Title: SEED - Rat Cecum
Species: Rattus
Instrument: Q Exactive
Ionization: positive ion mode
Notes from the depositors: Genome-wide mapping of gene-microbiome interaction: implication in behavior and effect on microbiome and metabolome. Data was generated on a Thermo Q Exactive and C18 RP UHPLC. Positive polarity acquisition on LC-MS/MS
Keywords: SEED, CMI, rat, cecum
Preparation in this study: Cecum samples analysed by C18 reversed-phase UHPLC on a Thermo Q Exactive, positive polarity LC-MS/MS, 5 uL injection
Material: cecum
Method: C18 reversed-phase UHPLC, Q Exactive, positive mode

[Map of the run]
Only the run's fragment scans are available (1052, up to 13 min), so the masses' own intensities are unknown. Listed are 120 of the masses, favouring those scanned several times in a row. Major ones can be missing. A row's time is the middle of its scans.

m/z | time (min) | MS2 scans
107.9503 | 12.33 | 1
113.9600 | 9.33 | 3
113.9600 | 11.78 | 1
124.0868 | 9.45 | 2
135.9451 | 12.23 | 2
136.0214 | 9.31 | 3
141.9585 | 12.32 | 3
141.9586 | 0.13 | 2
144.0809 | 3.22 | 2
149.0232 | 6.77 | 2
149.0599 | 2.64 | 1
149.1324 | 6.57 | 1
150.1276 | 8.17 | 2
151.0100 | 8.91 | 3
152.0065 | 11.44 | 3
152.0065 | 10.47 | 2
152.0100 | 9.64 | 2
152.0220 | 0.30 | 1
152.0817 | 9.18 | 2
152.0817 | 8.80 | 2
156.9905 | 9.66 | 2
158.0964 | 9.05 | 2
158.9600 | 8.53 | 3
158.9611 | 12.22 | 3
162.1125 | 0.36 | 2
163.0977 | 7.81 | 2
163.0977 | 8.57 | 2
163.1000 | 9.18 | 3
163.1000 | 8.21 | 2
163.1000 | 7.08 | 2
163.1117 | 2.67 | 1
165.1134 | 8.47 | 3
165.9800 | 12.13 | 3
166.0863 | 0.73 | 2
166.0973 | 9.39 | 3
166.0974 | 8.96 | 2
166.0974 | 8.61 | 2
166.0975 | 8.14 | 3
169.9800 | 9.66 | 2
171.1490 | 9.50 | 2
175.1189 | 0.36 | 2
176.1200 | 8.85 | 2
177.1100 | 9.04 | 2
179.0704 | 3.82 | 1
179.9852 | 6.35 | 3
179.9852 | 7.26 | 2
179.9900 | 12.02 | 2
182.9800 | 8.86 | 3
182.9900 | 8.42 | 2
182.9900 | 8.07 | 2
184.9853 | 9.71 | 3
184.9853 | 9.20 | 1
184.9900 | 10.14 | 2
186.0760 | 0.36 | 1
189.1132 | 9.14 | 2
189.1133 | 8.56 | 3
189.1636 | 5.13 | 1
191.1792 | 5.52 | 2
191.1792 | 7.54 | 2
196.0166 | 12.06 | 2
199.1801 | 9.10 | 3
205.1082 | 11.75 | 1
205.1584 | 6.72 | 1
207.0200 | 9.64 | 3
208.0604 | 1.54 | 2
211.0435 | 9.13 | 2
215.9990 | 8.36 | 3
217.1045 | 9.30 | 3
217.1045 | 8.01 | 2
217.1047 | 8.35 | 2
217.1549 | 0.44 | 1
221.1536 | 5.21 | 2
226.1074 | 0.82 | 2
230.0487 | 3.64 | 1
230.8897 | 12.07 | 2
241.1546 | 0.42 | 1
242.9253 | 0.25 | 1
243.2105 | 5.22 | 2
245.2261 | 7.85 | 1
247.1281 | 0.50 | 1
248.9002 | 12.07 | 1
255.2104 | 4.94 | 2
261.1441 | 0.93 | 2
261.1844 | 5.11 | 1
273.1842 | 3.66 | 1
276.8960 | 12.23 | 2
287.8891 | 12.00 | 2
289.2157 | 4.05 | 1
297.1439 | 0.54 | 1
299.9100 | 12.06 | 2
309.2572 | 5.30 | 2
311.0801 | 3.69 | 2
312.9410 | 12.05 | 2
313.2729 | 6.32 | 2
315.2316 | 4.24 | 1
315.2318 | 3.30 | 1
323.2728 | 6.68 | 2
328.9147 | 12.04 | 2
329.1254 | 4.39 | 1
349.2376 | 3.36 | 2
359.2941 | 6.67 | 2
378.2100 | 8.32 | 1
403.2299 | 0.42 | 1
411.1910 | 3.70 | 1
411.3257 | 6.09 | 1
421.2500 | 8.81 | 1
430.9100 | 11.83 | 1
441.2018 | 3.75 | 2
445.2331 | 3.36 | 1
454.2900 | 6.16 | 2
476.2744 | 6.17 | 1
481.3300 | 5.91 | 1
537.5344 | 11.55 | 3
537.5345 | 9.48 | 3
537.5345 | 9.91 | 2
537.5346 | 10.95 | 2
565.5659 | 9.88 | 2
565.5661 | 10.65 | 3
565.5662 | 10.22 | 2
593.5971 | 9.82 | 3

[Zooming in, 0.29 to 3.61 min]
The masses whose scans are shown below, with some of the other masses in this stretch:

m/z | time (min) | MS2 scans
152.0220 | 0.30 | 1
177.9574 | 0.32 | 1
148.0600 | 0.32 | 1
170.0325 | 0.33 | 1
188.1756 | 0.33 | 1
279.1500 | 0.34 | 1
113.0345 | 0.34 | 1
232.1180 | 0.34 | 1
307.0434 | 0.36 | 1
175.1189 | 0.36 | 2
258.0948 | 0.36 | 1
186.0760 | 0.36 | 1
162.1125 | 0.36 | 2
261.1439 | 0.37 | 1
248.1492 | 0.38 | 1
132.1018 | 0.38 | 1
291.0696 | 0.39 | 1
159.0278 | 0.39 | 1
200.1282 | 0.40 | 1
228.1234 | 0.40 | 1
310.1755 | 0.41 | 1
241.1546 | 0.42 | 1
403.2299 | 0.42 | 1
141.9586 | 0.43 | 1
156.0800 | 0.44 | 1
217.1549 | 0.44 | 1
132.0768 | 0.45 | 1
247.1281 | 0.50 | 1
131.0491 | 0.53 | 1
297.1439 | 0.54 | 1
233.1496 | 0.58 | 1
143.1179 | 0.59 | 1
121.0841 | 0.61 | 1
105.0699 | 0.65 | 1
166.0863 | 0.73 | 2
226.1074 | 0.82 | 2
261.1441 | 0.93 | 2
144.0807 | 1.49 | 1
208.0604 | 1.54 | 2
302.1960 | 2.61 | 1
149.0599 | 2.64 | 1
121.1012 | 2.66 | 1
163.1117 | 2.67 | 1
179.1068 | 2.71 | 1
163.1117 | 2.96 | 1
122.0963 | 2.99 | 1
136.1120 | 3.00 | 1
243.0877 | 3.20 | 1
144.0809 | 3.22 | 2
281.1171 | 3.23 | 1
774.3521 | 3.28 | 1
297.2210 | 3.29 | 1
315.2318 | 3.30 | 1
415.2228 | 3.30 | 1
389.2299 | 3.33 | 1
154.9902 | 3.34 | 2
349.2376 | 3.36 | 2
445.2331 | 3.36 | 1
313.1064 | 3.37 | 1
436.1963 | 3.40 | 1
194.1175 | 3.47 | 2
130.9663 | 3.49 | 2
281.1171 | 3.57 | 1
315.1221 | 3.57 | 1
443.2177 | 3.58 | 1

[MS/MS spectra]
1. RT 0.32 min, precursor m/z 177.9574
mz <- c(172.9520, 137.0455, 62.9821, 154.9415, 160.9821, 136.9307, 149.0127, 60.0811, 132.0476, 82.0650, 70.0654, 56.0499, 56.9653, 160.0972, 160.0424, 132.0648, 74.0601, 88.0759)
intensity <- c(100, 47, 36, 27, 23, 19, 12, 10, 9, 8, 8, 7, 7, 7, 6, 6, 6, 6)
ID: Reads as inorganic or metal-containing ion. A better scan would help confirm this.

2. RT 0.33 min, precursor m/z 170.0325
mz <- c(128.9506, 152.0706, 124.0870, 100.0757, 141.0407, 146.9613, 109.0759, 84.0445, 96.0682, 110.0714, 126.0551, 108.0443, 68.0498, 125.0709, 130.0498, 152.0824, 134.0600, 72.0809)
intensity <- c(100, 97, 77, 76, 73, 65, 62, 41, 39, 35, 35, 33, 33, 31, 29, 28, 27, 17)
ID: Reads as inorganic or metal-containing ion. A better scan would help confirm this.

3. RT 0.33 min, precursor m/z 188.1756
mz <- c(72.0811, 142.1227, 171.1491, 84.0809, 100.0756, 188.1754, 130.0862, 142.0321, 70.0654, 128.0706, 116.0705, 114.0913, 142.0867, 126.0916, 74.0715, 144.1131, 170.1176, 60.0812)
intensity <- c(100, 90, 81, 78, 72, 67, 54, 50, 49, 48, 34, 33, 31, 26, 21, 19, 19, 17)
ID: Ion C9H22N3O+, likely [M+H]+ of C9H21N3O; structure open. A better scan would help confirm this.
Fragment ions:
  188.1754 C9H22N3O+ precursor
  171.1491 C9H19N2O+ (NH3 lost)
  144.1131 C6H14N3O+ (C3H8 lost)
  142.1227 C8H16NO+ (CH6N2 lost)
  114.0913 C6H12NO+ (C3H10N2 lost)
  100.0756 C5H10NO+ (C4H12N2 lost)
  84.0809 C5H10N+ (C4H12N2O lost)
  72.0811 C4H10N+ (C5H12N2O lost)
  70.0654 C4H8N+ (C5H14N2O lost)
  60.0812 C3H10N+ (C6H12N2O lost)
Possible structures for C9H21N3O [M+H]+ (probability):
  0.26 N1-Acetylspermidine, CC(=O)NCCCNCCCCN
  0.74 none of these

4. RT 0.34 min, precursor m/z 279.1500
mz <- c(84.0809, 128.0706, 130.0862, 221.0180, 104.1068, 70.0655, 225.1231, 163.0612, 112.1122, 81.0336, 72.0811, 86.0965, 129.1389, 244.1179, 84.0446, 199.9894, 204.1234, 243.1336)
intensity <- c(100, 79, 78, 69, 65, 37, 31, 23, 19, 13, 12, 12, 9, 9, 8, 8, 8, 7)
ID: Small ions: 130.0862 C6H12NO2+, 129.1389 C7H17N2+, 128.0706 C6H10NO2+, 112.1122 C7H14N+, 104.1068 C5H14NO+, 86.0965 C5H12N+, 84.0809 C5H10N+, 84.0446 C4H6NO+, 81.0336 C5H5O+, 72.0811 C4H10N+, 70.0655 C4H8N+. Often a marker: 104.1068 (choline), 84.0809 (lysine or pipecolate immonium), 70.0655 (proline immonium); isomers are possible.

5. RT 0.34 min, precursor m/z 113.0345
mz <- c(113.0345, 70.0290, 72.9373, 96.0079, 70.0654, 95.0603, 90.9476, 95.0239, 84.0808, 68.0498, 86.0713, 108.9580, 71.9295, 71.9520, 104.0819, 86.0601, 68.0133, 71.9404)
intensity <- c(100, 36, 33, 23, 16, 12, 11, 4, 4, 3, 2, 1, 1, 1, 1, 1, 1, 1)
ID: [M+H]+ of C4H4N2O2, probably Uracil, O=c1cc[nH]c(=O)[nH]1.

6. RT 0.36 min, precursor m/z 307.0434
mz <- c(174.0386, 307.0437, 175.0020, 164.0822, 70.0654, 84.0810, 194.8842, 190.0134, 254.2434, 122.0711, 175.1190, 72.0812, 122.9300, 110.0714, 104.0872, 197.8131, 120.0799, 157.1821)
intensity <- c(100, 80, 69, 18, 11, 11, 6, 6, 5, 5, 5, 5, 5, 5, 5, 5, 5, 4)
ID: [M+K]+ of C10H12N4O5; best candidate, uncertain: Inosine, O=c1nc[nH]c2c1ncn2C1OC(CO)C(O)C1O.
Fragment ions:
  307.0437 C10H12KN4O5+ precursor
  175.0020 C5H4KN4O+ (C5H8O4 lost)
  164.0822 C8H10N3O+ (C2H2KNO4 lost)
  122.0711 C6H8N3+ (C4H4KNO5 lost)
  120.0799 C8H10N+ (C2H2KN3O5 lost)
  110.0714 C5H8N3+ (C5H4KNO5 lost)
  84.0810 C5H10N+
  72.0812 C4H10N+
  70.0654 C4H8N+

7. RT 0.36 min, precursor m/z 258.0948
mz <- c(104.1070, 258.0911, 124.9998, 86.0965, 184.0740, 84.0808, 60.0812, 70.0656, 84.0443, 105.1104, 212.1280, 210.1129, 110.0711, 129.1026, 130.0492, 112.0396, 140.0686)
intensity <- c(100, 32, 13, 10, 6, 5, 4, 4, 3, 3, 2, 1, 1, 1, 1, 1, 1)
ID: Tentatively Methyl 2-acetamido-2-deoxy-glucopyranoside, COC1OC(CO)C(O)C(O)C1NC(C)=O or a related isomer (C9H17NO6, [M+Na]+). Class: Organooxygen compounds. This ion alone may not settle the call.
Fragment ions:
  104.1070 C5H14NO+ (C4H3NaO5 lost)
  86.0965 C5H12N+ (C4H5NaO6 lost)
  84.0808 C5H10N+ (C4H7NaO6 lost)

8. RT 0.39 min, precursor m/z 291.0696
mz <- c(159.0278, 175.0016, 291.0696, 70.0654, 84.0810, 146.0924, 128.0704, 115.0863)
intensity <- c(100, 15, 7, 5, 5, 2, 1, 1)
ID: Elutes with scan 6, and together they fit one molecule, C10H12N4O5, as [M+K]+ there and [M+Na]+ here. [M+Na]+ of C10H12N4O5, probably Inosine, O=c1nc[nH]c2c1ncn2C1OC(CO)C(O)C1O. Class: Purine nucleosides.
Fragment ions:
  291.0696 C10H12N4NaO5+ precursor
  159.0278 C5H4N4NaO+ (C5H8O4 lost)
  84.0810 C5H10N+
  70.0654 C4H8N+
Possible structures for C10H12N4O5 [M+Na]+ (probability):
  0.81 Inosine, O=c1nc[nH]c2c1ncn2C1OC(CO)C(O)C1O
  0.19 none of these

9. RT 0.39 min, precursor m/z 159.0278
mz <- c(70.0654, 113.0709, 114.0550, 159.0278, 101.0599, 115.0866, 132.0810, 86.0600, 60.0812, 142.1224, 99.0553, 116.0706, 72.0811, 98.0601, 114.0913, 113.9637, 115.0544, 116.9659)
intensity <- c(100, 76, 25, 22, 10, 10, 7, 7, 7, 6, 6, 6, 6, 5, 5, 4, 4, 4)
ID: Composition C5H4N4NaO+; not identified further. Possibly formed in the source. Much of the strong signal is not assigned to this ion.

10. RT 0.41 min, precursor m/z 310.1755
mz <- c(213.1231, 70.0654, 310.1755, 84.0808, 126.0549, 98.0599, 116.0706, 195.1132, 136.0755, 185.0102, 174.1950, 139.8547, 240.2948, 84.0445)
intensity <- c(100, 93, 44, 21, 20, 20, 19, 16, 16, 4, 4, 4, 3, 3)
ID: Likely Pro-Pro-Pro, O=C(O)C1CCCN1C(=O)C1CCCN1C(=O)C1CCCN1 or a close isomer (C15H23N3O4, [M+H]+). Class: Polypeptides.
Fragment ions:
  310.1755 C15H24N3O4+ precursor
  213.1231 C10H17N2O3+ (C5H7NO lost)
  195.1132 C10H15N2O2+ (C5H9NO2 lost)
  136.0755 C8H10NO+ (C7H14N2O3 lost)
  126.0549 C6H8NO2+ (C9H16N2O2 lost)
  116.0706 C5H10NO2+ (C10H14N2O2 lost)
  98.0599 C5H8NO+
  84.0808 C5H10N+
  70.0654 C4H8N+

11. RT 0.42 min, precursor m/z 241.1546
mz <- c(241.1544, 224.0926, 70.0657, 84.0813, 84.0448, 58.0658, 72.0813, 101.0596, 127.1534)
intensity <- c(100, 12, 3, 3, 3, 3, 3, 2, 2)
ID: Ion formula probably C12H21N2O3+. A better scan would help confirm this.
Fragment ions:
  241.1544 C12H21N2O3+ precursor
  101.0596 C5H9O2+ (C7H12N2O lost)
  84.0813 C5H10N+ (C7H11NO3 lost)
  84.0448 C4H6NO+ (C8H15NO2 lost)
  72.0813 C4H10N+ (C8H11NO3 lost)
  70.0657 C4H8N+ (C8H13NO3 lost)
  58.0658 C3H8N+ (C9H13NO3 lost)

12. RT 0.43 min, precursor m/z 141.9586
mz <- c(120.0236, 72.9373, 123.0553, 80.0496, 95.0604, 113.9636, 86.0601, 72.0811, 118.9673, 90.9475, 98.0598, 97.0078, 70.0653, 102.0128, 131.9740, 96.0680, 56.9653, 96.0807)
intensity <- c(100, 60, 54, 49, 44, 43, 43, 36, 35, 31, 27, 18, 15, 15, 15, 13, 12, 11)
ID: Probably not a sample metabolite as such: iron adduct ion, FeC3H4NO2+. A better scan would help confirm this.

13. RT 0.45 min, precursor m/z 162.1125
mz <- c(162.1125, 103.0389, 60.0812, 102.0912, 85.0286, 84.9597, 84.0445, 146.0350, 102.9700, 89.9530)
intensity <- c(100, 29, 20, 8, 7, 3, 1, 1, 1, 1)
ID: Composition C7H16NO3+; not identified further.
Fragment ions:
  162.1125 C7H16NO3+ precursor
  103.0389 C4H7O3+ (C3H9N lost)
  102.0912 C5H12NO+ (C2H4O2 lost)
  85.0286 C4H5O2+
  84.0445 C4H6NO+
  60.0812 C3H10N+ (C4H6O3 lost)

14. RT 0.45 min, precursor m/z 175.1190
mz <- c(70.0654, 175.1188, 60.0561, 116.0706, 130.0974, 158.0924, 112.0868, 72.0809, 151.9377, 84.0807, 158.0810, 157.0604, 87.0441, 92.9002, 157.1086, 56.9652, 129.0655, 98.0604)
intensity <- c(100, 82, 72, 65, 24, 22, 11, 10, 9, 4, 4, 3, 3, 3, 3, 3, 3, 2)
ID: Arginine, C6H14N4O2, [M+H]+, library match (level 2). SMILES N=C(N)NCCCC(N)C(=O)O.
Fragment ions:
  175.1188 C6H15N4O2+ precursor
  158.0924 C6H12N3O2+ (NH3 lost)
  157.1086 C6H13N4O+ (H2O lost)
  130.0974 C5H12N3O+ (CH3NO lost)
  116.0706 C5H10NO2+ (CH5N3 lost)
  112.0868 C5H10N3+ (CH5NO2 lost)
  72.0809 C4H10N+ (C2H5N3O2 lost)
  70.0654 C4H8N+ (C2H7N3O2 lost)

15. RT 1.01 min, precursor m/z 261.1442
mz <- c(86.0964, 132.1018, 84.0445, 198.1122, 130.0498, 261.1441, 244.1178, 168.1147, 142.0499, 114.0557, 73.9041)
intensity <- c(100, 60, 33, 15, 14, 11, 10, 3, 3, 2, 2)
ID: Level 2: gamma-Glutamylleucine | C11H20N2O5 | [M+H]+ | CC(C)CC(NC(=O)CCC(N)C(=O)O)C(=O)O Stereochemistry is not determined. Compound class: Organic acids and derivatives > Carboxylic acids and derivatives.
Fragment ions:
  261.1441 C11H21N2O5+ precursor
  244.1178 C11H18NO5+ (NH3 lost)
  198.1122 C10H16NO3+ (CH5NO2 lost)
  142.0499 C6H8NO3+ (C5H13NO2 lost)
  132.1018 C6H14NO2+ (C5H7NO3 lost)
  130.0498 C5H8NO3+ (C6H13NO2 lost)
  86.0964 C5H12N+ (C6H9NO5 lost)
  84.0445 C4H6NO+ (C7H15NO4 lost)

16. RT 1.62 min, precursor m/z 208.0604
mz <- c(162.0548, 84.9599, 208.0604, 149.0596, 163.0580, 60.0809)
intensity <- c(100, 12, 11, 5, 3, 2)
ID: Ion C10H10NO4+, likely [M+H]+ of C10H9NO4; structure open.
Fragment ions:
  208.0604 C10H10NO4+ precursor
  162.0548 C9H8NO2+ (CH2O2 lost)
  149.0596 C9H9O2+ (CHNO2 lost)

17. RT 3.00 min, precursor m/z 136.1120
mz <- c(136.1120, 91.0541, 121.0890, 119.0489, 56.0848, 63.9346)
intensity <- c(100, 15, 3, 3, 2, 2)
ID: Composition C9H14N+; not identified further.
Fragment ions:
  136.1120 C9H14N+ precursor
  121.0890 C8H11N+•
  91.0541 C7H7+ (C2H7N lost)

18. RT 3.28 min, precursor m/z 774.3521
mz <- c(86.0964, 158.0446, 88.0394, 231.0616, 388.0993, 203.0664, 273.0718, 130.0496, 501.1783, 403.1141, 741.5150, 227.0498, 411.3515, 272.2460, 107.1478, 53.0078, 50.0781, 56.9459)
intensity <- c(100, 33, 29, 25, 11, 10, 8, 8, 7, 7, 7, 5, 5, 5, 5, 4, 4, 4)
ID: Ion C32H52N7O15+, likely [M+H]+ of C32H51N7O15; structure open. A better scan would help confirm this.
Fragment ions:
  501.1783 C15H29N6O13+
  273.0718 C10H13N2O7+
  203.0664 C7H11N2O5+
  158.0446 C6H8NO4+
  130.0496 C5H8NO3+
  88.0394 C3H6NO2+
  86.0964 C5H12N+

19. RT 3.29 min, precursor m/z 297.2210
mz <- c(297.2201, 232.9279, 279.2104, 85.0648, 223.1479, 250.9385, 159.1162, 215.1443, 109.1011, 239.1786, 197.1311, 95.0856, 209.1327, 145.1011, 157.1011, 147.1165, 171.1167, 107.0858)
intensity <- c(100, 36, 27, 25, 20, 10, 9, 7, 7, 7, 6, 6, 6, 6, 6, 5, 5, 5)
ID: Composition C21H29O+; not identified further. Class: Steroids and steroid derivatives.
Fragment ions:
  297.2201 C21H29O+ precursor
  279.2104 C21H27+ (H2O lost)
  239.1786 C18H23+ (C3H6O lost)
  223.1479 C17H19+ (C4H10O lost)
  209.1327 C16H17+ (C5H12O lost)
  171.1167 C13H15+ (C8H14O lost)
  159.1162 C12H15+ (C9H14O lost)
  157.1011 C12H13+ (C9H16O lost)
  147.1165 C11H15+ (C10H14O lost)
  145.1011 C11H13+ (C10H16O lost)
  109.1011 C8H13+ (C13H16O lost)
  107.0858 C8H11+ (C13H18O lost)
  95.0856 C7H11+
  85.0648 C5H9O+
Possible structures (probability):
  0.26 7-Dehydropregnenolone, CC(=O)C1CCC2C3=CC=C4CC(O)CCC4(C)C3CCC12C as [M+H-H2O]+
  0.18 CC(=O)C1CCC2C3=CC=C4C=CCCC4(C)C3CCC12C as [M+H]+
  0.56 none of these

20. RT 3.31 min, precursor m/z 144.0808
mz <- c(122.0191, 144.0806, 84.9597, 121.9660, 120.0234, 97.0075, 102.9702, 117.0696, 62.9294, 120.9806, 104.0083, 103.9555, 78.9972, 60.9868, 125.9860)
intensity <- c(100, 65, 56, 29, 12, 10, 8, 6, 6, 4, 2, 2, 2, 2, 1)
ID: Composition C10H10N+; not identified further. Possibly formed in the source. Much of the strong signal is not assigned to this ion.

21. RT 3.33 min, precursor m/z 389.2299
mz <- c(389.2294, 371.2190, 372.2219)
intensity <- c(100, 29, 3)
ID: [M+Na]+ of C21H34O5; best candidate, uncertain: Arbaprostil, CCCCCC(C)(O)C=CC1C(O)CC(=O)C1CC=CCCCC(=O)O. Class: Fatty Acyls.
Fragment ions:
  389.2294 C21H34NaO5+ precursor
  371.2190 C21H32NaO4+ (H2O lost)
Possible structures for C21H34O5 [M+Na]+ (probability):
  0.65 Arbaprostil, CCCCCC(C)(O)C=CC1C(O)CC(=O)C1CC=CCCCC(=O)O
  0.04 Prostaglandin E2 methyl ester, CCCCCC(O)C=CC1C(O)CC(=O)C1CC=CCCCC(=O)OC
  0.03 CCCCCC(O)C=CC1C(CCCCCCC(=O)O)=C(C=O)CC1O
  0.28 none of these

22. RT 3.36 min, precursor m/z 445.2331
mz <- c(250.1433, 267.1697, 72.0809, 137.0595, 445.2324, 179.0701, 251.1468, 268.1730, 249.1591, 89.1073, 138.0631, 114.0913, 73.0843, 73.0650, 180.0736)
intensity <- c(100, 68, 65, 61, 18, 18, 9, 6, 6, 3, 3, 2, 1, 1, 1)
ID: [M+H]+ of C24H32N2O6; best candidate, uncertain: JBIR-94, COc1cc(CCC(=O)NCCCCNC(=O)CCc2ccc(O)c(OC)c2)ccc1O.
Fragment ions:
  445.2324 C24H33N2O6+ precursor
  267.1697 C14H23N2O3+ (C10H10O3 lost)
  250.1433 C14H20NO3+ (C10H13NO3 lost)
  249.1591 C14H21N2O2+ (C10H12O4 lost)
  179.0701 C10H11O3+
  137.0595 C8H9O2+
  72.0809 C4H10N+
Possible structures for C24H32N2O6 [M+H]+ (probability):
  0.70 JBIR-94, COc1cc(CCC(=O)NCCCCNC(=O)CCc2ccc(O)c(OC)c2)ccc1O
  0.30 none of these

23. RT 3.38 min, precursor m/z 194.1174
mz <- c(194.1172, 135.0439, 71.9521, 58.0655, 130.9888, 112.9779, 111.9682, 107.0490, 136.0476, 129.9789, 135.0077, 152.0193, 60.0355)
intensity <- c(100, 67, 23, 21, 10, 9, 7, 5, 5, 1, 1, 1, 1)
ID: Ion C11H16NO2+, likely [M]+ of C11H16NO2; structure open.
Fragment ions:
  194.1172 C11H16NO2+ precursor
  135.0439 C8H7O2+ (C3H9N lost)
  107.0490 C7H7O+ (C4H9NO lost)
  58.0655 C3H8N+ (C8H8O2 lost)
Possible structures for C11H16NO2 [M]+ (probability):
  0.48 (4-carboxyphenyl)methyl-trimethylazanium, C[N+](C)(C)Cc1ccc(C(=O)O)cc1
  0.03 (3-carboxyphenyl)methyl-trimethylazanium, C[N+](C)(C)Cc1cccc(C(=O)O)c1
  0.49 none of these

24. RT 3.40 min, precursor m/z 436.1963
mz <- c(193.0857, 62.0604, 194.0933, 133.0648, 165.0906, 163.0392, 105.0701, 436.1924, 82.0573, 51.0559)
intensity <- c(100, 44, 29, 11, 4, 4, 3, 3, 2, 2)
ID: Formula candidates: C22H30NO8+ 0.88. If C22H30NO8+: peaks explained: 193.0857 C11H13O3+, 165.0906 C10H13O2+, 133.0648 C9H9O+.

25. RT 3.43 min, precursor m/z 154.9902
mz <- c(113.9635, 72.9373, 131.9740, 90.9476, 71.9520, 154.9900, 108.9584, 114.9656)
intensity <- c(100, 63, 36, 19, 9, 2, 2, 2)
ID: Reads as inorganic or metal-containing ion.

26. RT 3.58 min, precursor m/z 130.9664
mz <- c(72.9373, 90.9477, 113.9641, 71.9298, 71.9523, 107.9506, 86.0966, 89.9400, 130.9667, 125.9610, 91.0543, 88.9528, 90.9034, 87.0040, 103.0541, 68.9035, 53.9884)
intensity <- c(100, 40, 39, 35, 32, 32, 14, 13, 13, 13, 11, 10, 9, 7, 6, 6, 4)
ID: Reads as inorganic or metal-containing ion.

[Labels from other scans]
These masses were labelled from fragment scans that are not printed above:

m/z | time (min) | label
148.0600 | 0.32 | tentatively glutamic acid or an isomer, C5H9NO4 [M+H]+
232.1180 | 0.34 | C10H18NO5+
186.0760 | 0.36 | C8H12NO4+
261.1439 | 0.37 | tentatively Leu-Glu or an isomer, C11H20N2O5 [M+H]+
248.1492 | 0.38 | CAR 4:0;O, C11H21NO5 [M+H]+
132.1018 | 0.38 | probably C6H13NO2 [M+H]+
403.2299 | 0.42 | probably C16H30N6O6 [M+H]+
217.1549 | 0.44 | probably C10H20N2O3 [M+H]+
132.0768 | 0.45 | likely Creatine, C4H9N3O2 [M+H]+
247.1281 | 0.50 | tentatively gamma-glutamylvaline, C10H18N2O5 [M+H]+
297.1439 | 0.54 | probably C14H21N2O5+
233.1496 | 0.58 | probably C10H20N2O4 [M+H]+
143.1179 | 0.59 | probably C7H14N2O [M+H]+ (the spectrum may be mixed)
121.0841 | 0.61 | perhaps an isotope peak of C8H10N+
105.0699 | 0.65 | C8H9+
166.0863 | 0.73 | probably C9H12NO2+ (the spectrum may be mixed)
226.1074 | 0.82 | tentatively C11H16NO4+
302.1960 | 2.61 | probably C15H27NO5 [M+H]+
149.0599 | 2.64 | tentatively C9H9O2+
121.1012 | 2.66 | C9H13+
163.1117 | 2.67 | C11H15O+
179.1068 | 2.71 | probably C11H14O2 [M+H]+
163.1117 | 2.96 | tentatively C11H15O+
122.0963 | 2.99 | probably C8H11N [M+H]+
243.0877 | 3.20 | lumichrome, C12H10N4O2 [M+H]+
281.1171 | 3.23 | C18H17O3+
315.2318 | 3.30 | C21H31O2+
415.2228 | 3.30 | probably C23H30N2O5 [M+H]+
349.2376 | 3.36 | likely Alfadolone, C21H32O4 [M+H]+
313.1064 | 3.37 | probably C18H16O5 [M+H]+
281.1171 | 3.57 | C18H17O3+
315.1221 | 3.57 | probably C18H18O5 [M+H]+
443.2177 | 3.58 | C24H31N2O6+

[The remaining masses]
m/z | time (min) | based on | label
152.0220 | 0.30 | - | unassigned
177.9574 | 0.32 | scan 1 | probably an inorganic or metal-containing ion
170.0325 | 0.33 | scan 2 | probably an inorganic or metal-containing ion
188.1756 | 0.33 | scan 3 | probably C9H21N3O [M+H]+
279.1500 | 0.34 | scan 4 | unassigned
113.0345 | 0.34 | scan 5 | likely Uracil, C4H4N2O2 [M+H]+
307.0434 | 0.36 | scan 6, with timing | probably [M+K]+ of the molecule that gives 291.0696 (likely Inosine)
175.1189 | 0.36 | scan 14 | putatively Arginine, C6H14N4O2 [M+H]+
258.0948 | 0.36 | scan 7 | tentatively Methyl 2-acetamido-2-deoxy-glucopyranoside or an isomer, C9H17NO6 [M+Na]+
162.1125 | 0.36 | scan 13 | C7H16NO3+
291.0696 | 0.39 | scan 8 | likely Inosine, C10H12N4O5 [M+Na]+
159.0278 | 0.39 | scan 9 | probably C5H4N4NaO+ (the spectrum may be mixed)
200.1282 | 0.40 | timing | probably [M+H-NH3]+ of the molecule that gives 217.1549 (C10H20N2O3)
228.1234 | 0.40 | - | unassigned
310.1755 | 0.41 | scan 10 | likely Pro-Pro-Pro or an isomer, C15H23N3O4 [M+H]+
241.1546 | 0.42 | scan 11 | tentatively C12H21N2O3+
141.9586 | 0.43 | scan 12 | probably an iron adduct ion
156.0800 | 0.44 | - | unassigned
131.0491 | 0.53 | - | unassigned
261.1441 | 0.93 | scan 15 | putatively gamma-Glutamylleucine or an isomer, C11H20N2O5 [M+H]+
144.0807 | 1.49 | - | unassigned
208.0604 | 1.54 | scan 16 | probably C10H9NO4 [M+H]+
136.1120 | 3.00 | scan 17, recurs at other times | C9H14N+ (perhaps background, or a peak's tail)
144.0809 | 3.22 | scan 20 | probably C10H10N+ (the spectrum may be mixed)
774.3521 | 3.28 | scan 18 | probably C32H51N7O15 [M+H]+
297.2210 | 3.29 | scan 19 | C21H29O+
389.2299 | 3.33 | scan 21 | tentatively Arbaprostil, C21H34O5 [M+Na]+
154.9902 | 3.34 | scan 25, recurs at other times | probably an inorganic or metal-containing ion (perhaps background, or a peak's tail)
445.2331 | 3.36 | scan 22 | tentatively JBIR-94, C24H32N2O6 [M+H]+
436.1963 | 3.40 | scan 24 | unassigned
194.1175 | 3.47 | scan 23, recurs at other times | probably C11H16NO2 [M]+ (perhaps background, or a peak's tail)
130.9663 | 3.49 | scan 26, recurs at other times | probably an inorganic or metal-containing ion (perhaps background, or a peak's tail)

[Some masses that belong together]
- At 0.39 min, 2 masses probably come from one molecule, likely Inosine (C10H12N4O5): 291.0696 [M+Na]+ and 307.0434 [M+K]+.
- At 0.44 min, 2 masses probably come from one molecule, C10H20N2O3: 217.1549 [M+H]+ and 200.1282 [M+H-NH3]+.